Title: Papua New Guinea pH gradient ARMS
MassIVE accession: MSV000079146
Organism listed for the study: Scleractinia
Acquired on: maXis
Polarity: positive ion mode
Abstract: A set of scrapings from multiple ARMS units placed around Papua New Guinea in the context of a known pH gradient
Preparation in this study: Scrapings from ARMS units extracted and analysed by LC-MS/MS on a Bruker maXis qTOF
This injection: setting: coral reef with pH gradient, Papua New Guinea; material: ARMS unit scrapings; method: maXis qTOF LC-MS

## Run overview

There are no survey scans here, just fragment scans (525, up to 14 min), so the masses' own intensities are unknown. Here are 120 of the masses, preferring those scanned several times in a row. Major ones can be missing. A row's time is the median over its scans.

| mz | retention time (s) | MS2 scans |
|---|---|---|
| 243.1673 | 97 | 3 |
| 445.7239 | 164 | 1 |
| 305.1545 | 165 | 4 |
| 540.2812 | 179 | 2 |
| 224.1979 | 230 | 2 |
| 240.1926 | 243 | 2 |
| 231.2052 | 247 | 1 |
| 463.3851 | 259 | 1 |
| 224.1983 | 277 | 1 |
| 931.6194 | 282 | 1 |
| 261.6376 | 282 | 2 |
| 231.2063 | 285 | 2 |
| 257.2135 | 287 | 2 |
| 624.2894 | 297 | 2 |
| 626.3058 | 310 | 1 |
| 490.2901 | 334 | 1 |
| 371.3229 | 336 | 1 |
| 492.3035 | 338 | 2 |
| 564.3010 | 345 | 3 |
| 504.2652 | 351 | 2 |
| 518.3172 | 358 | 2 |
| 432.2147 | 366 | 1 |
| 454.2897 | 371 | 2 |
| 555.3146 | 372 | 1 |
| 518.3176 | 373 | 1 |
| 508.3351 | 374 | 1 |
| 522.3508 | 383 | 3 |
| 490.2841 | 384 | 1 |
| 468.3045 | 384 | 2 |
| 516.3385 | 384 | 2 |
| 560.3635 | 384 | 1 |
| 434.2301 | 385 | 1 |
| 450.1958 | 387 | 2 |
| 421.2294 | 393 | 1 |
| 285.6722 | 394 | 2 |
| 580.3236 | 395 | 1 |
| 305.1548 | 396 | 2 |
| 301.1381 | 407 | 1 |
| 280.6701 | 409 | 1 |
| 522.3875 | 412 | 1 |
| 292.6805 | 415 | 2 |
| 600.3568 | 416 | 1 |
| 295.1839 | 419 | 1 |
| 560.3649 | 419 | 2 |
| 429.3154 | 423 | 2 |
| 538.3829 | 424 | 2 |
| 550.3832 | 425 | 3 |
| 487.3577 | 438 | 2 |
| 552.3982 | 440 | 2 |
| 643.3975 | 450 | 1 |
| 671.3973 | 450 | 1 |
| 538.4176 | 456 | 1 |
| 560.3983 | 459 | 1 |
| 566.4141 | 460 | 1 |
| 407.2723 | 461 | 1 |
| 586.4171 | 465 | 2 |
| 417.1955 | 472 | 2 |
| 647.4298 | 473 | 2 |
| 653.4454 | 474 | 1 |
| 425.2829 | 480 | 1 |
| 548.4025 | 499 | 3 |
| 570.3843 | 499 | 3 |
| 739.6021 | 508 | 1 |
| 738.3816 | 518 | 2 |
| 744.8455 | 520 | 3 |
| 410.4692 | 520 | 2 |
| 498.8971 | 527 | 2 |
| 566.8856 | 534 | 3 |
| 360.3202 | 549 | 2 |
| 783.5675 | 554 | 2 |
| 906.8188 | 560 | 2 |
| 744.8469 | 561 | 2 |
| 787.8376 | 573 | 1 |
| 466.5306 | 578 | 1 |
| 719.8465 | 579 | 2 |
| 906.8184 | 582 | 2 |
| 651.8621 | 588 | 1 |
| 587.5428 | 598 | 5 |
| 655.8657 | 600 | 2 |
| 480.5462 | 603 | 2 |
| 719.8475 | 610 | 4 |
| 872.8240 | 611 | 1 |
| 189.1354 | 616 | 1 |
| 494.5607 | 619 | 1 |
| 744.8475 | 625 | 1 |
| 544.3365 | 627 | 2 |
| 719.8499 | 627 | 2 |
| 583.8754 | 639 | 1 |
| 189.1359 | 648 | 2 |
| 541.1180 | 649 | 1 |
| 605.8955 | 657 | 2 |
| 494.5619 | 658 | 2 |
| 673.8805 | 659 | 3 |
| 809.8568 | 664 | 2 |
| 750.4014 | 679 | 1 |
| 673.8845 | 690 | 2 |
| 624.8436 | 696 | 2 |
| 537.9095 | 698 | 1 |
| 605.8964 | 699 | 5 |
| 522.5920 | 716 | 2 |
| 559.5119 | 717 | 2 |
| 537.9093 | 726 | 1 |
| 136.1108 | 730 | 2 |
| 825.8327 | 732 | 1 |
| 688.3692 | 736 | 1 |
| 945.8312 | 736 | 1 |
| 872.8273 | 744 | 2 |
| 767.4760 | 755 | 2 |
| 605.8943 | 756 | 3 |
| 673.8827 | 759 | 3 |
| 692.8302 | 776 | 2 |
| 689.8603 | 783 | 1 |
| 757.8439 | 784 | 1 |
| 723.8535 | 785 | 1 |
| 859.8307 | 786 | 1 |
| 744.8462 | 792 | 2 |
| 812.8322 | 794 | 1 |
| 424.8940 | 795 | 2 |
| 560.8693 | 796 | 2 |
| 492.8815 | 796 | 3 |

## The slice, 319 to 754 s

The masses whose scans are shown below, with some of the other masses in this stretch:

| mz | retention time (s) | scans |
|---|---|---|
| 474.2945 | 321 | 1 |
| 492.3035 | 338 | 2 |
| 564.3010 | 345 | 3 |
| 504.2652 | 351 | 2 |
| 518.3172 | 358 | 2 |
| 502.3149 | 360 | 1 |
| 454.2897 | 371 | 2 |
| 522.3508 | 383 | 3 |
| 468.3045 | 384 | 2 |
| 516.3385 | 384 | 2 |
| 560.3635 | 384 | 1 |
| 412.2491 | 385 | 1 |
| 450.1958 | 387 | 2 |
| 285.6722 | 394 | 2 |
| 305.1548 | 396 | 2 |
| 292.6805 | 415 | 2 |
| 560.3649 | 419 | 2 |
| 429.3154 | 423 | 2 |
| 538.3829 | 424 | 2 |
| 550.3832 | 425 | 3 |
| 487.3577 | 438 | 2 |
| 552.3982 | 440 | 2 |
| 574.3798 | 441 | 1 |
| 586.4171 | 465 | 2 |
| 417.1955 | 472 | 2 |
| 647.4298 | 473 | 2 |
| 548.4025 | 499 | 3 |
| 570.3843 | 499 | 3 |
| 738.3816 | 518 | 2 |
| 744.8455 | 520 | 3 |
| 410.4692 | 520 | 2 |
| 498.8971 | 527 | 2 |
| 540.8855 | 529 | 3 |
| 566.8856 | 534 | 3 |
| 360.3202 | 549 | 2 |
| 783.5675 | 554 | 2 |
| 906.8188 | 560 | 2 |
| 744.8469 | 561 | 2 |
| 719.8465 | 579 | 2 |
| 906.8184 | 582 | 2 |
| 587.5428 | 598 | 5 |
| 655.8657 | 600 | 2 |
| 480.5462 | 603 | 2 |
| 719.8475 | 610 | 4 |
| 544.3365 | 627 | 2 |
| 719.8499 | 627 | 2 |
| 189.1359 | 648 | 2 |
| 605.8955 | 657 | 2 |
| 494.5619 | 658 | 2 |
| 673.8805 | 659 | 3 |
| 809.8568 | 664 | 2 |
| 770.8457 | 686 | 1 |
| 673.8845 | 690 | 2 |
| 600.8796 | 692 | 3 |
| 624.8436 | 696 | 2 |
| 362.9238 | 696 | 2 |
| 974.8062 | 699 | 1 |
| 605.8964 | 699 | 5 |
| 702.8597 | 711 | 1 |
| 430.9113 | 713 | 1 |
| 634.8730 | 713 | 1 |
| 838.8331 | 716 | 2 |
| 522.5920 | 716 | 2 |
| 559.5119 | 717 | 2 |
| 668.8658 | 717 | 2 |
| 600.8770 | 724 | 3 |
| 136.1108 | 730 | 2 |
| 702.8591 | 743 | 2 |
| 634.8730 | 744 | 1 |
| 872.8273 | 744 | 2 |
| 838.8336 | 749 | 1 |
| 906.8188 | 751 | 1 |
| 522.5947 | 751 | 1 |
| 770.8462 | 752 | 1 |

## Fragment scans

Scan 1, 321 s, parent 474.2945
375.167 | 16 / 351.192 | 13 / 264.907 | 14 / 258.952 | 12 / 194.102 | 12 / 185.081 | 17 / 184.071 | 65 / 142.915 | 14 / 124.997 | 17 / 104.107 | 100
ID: Best ion formula, uncertain: C24H45NO6P+. A better scan would help confirm this.
Peaks:
  m/z 104.107 C5H14NO+
  m/z 184.071 C5H15NO4P+
  m/z 351.192 C16H32O6P+ (loss of C8H13N)

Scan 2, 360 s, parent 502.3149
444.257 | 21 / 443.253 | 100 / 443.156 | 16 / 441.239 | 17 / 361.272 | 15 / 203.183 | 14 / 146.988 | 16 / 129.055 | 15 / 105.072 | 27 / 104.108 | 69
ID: Best ion formula, uncertain: C22H49NO9P+. This ion alone may not settle the call. Much of the strong signal is not assigned to this ion.

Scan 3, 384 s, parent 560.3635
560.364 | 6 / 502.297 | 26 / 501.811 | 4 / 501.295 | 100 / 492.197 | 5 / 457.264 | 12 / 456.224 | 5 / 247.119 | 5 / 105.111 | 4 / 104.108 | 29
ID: Tentatively the lipid LPC 19:0 (C27H56NO7P, [M+Na]+).
Peaks:
  m/z 104.108 C5H14NO+
  m/z 457.264 C22H43NaO6P+ (loss of C5H13NO)
  m/z 501.295 C24H47NaO7P+ (loss of C3H9N)
  m/z 560.364 C27H56NNaO7P+ (precursor)

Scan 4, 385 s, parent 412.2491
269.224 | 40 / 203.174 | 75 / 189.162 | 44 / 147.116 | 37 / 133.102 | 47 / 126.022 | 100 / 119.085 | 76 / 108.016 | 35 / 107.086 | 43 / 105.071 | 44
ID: Tentatively the lipid FA 20:4 amide of taurine (C22H37NO4S, [M+H]+).
Peaks:
  m/z 105.071 C8H9+
  m/z 107.086 C8H11+
  m/z 119.085 C9H11+
  m/z 126.022 C2H8NO3S+
  m/z 133.102 C10H13+
  m/z 147.116 C11H15+
  m/z 189.162 C14H21+
  m/z 269.224 C20H29+

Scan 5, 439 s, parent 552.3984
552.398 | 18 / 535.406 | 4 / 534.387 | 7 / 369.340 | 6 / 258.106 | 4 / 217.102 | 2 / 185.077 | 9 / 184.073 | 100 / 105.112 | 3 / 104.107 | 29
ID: Tentatively the lipid LPC 20:0 (C28H58NO7P, [M+H]+).
Peaks:
  m/z 104.107 C5H14NO+
  m/z 534.387 C28H57NO6P+ (loss of H2O)
  m/z 552.398 C28H59NO7P+ (precursor)

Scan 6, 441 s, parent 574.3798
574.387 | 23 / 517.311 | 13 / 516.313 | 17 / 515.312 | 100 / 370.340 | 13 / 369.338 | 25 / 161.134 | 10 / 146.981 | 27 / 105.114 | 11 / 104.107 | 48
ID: Elutes with scan 5, and together they fit one molecule, C28H58NO7P, as [M+H]+ there and [M+Na]+ here. So this ion is probably C28H58NNaO7P+.
Peaks:
  m/z 104.107 C5H14NO+
  m/z 146.981 C2H5NaO4P+
  m/z 515.312 C25H49NaO7P+ (loss of C3H9N)
  m/z 574.387 C28H58NNaO7P+ (precursor)

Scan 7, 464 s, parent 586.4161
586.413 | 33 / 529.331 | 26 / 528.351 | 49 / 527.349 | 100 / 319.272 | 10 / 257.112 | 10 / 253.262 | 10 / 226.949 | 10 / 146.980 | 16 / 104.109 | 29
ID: Best ion formula, uncertain: C30H62NNaO6P+. This ion alone may not settle the call.
Peaks:
  m/z 527.349 C27H53NaO6P+ (loss of C3H9N)
  m/z 586.413 C30H62NNaO6P+ (precursor)

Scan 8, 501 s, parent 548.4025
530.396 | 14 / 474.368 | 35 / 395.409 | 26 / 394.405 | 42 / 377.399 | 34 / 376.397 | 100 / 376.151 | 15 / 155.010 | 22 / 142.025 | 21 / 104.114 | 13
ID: Tentatively the lipid LPE O-24:2 (C29H58NO6P, [M+H]+). A better scan would help confirm this.
Peaks:
  m/z 142.025 C2H9NO4P+
  m/z 376.397 C26H50N+ (loss of C3H9O6P)
  m/z 394.405 C26H52NO+ (loss of C3H7O5P)
  m/z 474.368 C26H53NO4P+ (loss of C3H6O2)
  m/z 530.396 C29H57NO5P+ (loss of H2O)

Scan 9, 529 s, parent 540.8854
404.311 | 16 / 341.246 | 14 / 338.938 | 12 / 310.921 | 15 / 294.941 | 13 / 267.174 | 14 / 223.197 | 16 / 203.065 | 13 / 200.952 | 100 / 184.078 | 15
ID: Reads as inorganic or metal-containing ion. A better scan would help confirm this.

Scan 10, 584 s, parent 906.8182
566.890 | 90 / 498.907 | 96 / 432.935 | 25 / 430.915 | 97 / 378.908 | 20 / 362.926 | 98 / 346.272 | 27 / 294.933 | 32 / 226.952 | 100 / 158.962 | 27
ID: Reads as salt cluster ion (C13H13O26Na14+). A better scan would help confirm this.

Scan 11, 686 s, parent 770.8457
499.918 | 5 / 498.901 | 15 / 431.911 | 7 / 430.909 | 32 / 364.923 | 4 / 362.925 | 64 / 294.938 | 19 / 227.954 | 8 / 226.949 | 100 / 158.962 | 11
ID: Reads as salt cluster ion.

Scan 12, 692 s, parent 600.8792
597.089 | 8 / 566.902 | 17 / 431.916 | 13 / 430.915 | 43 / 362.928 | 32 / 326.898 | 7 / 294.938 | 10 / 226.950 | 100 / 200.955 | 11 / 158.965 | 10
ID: Reads as inorganic or metal-containing ion. A better scan would help confirm this.

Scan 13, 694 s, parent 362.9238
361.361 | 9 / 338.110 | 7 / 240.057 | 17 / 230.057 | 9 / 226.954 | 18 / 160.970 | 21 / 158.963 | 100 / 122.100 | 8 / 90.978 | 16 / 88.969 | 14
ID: Reads as salt cluster ion. A better scan would help confirm this.

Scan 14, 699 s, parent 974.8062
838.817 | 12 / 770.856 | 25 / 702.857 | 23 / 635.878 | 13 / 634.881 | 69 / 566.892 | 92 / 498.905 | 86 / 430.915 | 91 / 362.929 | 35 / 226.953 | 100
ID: Reads as salt cluster ion (C14H14O28Na15+). A better scan would help confirm this.

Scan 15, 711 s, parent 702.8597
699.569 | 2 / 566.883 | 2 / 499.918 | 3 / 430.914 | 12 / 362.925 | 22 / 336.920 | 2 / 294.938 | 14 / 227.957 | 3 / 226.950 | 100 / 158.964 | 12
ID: Reads as salt cluster ion. A better scan would help confirm this.

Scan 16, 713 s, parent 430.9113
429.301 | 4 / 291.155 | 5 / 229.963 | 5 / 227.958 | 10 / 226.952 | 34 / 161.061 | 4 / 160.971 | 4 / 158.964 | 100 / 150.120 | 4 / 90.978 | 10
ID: Reads as salt cluster ion.

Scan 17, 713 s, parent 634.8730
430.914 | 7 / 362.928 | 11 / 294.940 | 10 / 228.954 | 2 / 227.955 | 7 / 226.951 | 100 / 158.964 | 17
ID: Reads as salt cluster ion.

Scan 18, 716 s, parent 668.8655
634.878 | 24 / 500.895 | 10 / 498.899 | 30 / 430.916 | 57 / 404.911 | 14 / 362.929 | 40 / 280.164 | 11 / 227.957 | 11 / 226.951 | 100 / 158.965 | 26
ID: Reads as inorganic or metal-containing ion.

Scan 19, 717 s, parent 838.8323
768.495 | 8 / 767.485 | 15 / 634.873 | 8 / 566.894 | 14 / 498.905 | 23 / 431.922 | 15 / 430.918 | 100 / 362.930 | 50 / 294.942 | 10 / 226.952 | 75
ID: Reads as salt cluster ion.

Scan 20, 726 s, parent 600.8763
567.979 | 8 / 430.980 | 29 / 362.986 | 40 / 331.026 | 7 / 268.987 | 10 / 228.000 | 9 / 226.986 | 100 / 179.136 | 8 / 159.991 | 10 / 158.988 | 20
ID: Reads as inorganic or metal-containing ion. A better scan would help confirm this.

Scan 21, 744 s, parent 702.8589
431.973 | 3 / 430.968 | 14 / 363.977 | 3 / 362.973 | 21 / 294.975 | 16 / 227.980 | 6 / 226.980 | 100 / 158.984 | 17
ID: Reads as salt cluster ion. A better scan would help confirm this.

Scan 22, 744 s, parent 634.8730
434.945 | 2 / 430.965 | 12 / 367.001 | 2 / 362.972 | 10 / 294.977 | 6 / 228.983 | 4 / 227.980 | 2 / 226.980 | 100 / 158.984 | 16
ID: Reads as salt cluster ion. A better scan would help confirm this.

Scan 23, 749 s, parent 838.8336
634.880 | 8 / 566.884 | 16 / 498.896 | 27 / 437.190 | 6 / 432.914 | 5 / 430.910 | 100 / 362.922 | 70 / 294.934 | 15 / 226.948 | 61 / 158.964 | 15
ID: Reads as salt cluster ion.

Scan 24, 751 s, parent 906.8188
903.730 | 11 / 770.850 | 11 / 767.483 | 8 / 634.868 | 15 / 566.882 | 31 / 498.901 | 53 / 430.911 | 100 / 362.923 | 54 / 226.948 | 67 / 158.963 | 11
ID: Reads as salt cluster ion (C13H13O26Na14+).

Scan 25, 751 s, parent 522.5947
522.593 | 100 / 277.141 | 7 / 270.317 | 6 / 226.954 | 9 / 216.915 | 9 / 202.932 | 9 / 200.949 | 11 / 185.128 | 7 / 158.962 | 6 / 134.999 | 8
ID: Best ion formula, uncertain: C36H76N+. A better scan would help confirm this.

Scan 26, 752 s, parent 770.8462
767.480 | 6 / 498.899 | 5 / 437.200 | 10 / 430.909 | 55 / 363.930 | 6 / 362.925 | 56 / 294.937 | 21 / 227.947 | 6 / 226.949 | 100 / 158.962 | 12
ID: Reads as salt cluster ion.

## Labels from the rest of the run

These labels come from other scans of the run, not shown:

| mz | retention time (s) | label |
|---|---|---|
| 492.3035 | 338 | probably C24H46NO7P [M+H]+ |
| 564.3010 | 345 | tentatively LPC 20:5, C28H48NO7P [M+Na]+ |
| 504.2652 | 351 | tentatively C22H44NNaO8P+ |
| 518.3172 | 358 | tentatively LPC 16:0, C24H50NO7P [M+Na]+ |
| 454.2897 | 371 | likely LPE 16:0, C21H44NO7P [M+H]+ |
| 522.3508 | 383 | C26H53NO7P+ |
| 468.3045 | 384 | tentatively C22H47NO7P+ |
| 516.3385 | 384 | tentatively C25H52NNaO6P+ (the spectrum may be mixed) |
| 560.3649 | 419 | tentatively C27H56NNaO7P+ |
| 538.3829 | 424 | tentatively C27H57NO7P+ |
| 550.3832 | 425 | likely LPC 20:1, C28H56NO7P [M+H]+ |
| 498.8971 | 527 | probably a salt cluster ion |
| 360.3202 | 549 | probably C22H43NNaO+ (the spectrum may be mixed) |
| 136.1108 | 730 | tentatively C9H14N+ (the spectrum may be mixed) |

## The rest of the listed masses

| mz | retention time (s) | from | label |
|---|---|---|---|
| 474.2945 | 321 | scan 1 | tentatively C24H45NO6P+ |
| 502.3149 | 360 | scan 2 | tentatively C22H49NO9P+ (the spectrum may be mixed) |
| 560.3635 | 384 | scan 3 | tentatively LPC 19:0, C27H56NO7P [M+Na]+ |
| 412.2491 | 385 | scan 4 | tentatively FA 20:4 amide of taurine, C22H37NO4S [M+H]+ |
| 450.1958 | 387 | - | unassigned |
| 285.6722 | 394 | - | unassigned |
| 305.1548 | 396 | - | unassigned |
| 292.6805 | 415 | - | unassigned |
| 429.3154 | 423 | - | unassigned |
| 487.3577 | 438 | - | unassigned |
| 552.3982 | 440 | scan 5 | tentatively LPC 20:0, C28H58NO7P [M+H]+ |
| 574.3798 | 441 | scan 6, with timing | probably [M+Na]+ of the molecule that gives 552.3982 (tentatively LPC 20:0) |
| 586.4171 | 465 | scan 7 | tentatively C30H62NNaO6P+ |
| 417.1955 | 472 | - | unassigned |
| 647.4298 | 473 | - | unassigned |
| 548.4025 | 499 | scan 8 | tentatively LPE O-24:2, C29H58NO6P [M+H]+ |
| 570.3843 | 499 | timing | probably [M+Na]+ of the molecule that gives 548.4025 (tentatively LPE O-24:2) |
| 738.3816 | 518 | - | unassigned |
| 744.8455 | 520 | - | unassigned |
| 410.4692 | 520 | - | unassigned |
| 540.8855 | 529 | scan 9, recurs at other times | probably an inorganic or metal-containing ion (perhaps background, or a peak's tail) |
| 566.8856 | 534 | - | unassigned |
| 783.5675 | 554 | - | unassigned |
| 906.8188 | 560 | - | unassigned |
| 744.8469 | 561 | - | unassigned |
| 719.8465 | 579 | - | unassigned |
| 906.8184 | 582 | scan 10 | probably a salt cluster ion |
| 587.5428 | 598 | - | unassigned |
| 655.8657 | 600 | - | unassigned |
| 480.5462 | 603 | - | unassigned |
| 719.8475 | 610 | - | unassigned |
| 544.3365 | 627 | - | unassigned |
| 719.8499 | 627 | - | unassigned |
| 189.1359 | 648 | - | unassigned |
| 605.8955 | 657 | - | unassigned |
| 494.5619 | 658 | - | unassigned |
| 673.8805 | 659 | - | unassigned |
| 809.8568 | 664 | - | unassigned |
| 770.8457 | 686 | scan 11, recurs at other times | probably a salt cluster ion (perhaps background, or a peak's tail) |
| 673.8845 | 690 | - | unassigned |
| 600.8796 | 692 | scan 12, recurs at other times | probably an inorganic or metal-containing ion (perhaps background, or a peak's tail) |
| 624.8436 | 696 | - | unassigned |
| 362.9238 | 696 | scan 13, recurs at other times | probably a salt cluster ion (perhaps background, or a peak's tail) |
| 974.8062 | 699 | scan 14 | probably a salt cluster ion |
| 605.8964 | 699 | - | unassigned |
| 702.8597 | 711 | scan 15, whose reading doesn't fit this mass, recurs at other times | unassigned (perhaps background, or a peak's tail) |
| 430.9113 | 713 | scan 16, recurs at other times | probably a salt cluster ion (perhaps background, or a peak's tail) |
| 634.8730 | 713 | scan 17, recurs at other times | probably a salt cluster ion (perhaps background, or a peak's tail) |
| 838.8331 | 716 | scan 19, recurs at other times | probably a salt cluster ion (perhaps background, or a peak's tail) |
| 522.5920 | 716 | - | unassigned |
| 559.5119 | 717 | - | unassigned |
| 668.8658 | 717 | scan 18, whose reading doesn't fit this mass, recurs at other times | unassigned (perhaps background, or a peak's tail) |
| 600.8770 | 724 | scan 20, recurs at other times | probably an inorganic or metal-containing ion (perhaps background, or a peak's tail) |
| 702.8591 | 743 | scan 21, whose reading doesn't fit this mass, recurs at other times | unassigned (perhaps background, or a peak's tail) |
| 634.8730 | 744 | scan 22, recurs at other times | probably a salt cluster ion (perhaps background, or a peak's tail) |
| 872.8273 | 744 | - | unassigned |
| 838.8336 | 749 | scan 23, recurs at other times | probably a salt cluster ion (perhaps background, or a peak's tail) |
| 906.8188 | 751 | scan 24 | probably a salt cluster ion |
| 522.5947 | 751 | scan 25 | tentatively C36H76N+ |
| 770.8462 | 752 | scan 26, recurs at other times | probably a salt cluster ion (perhaps background, or a peak's tail) |

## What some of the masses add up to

- At 440 s, 2 masses probably come from one molecule, tentatively LPC 20:0 (C28H58NO7P): 552.3982 [M+H]+ and 574.3798 [M+Na]+.
- At 499 s, 2 masses probably come from one molecule, tentatively LPE O-24:2 (C29H58NO6P): 548.4025 [M+H]+ and 570.3843 [M+Na]+.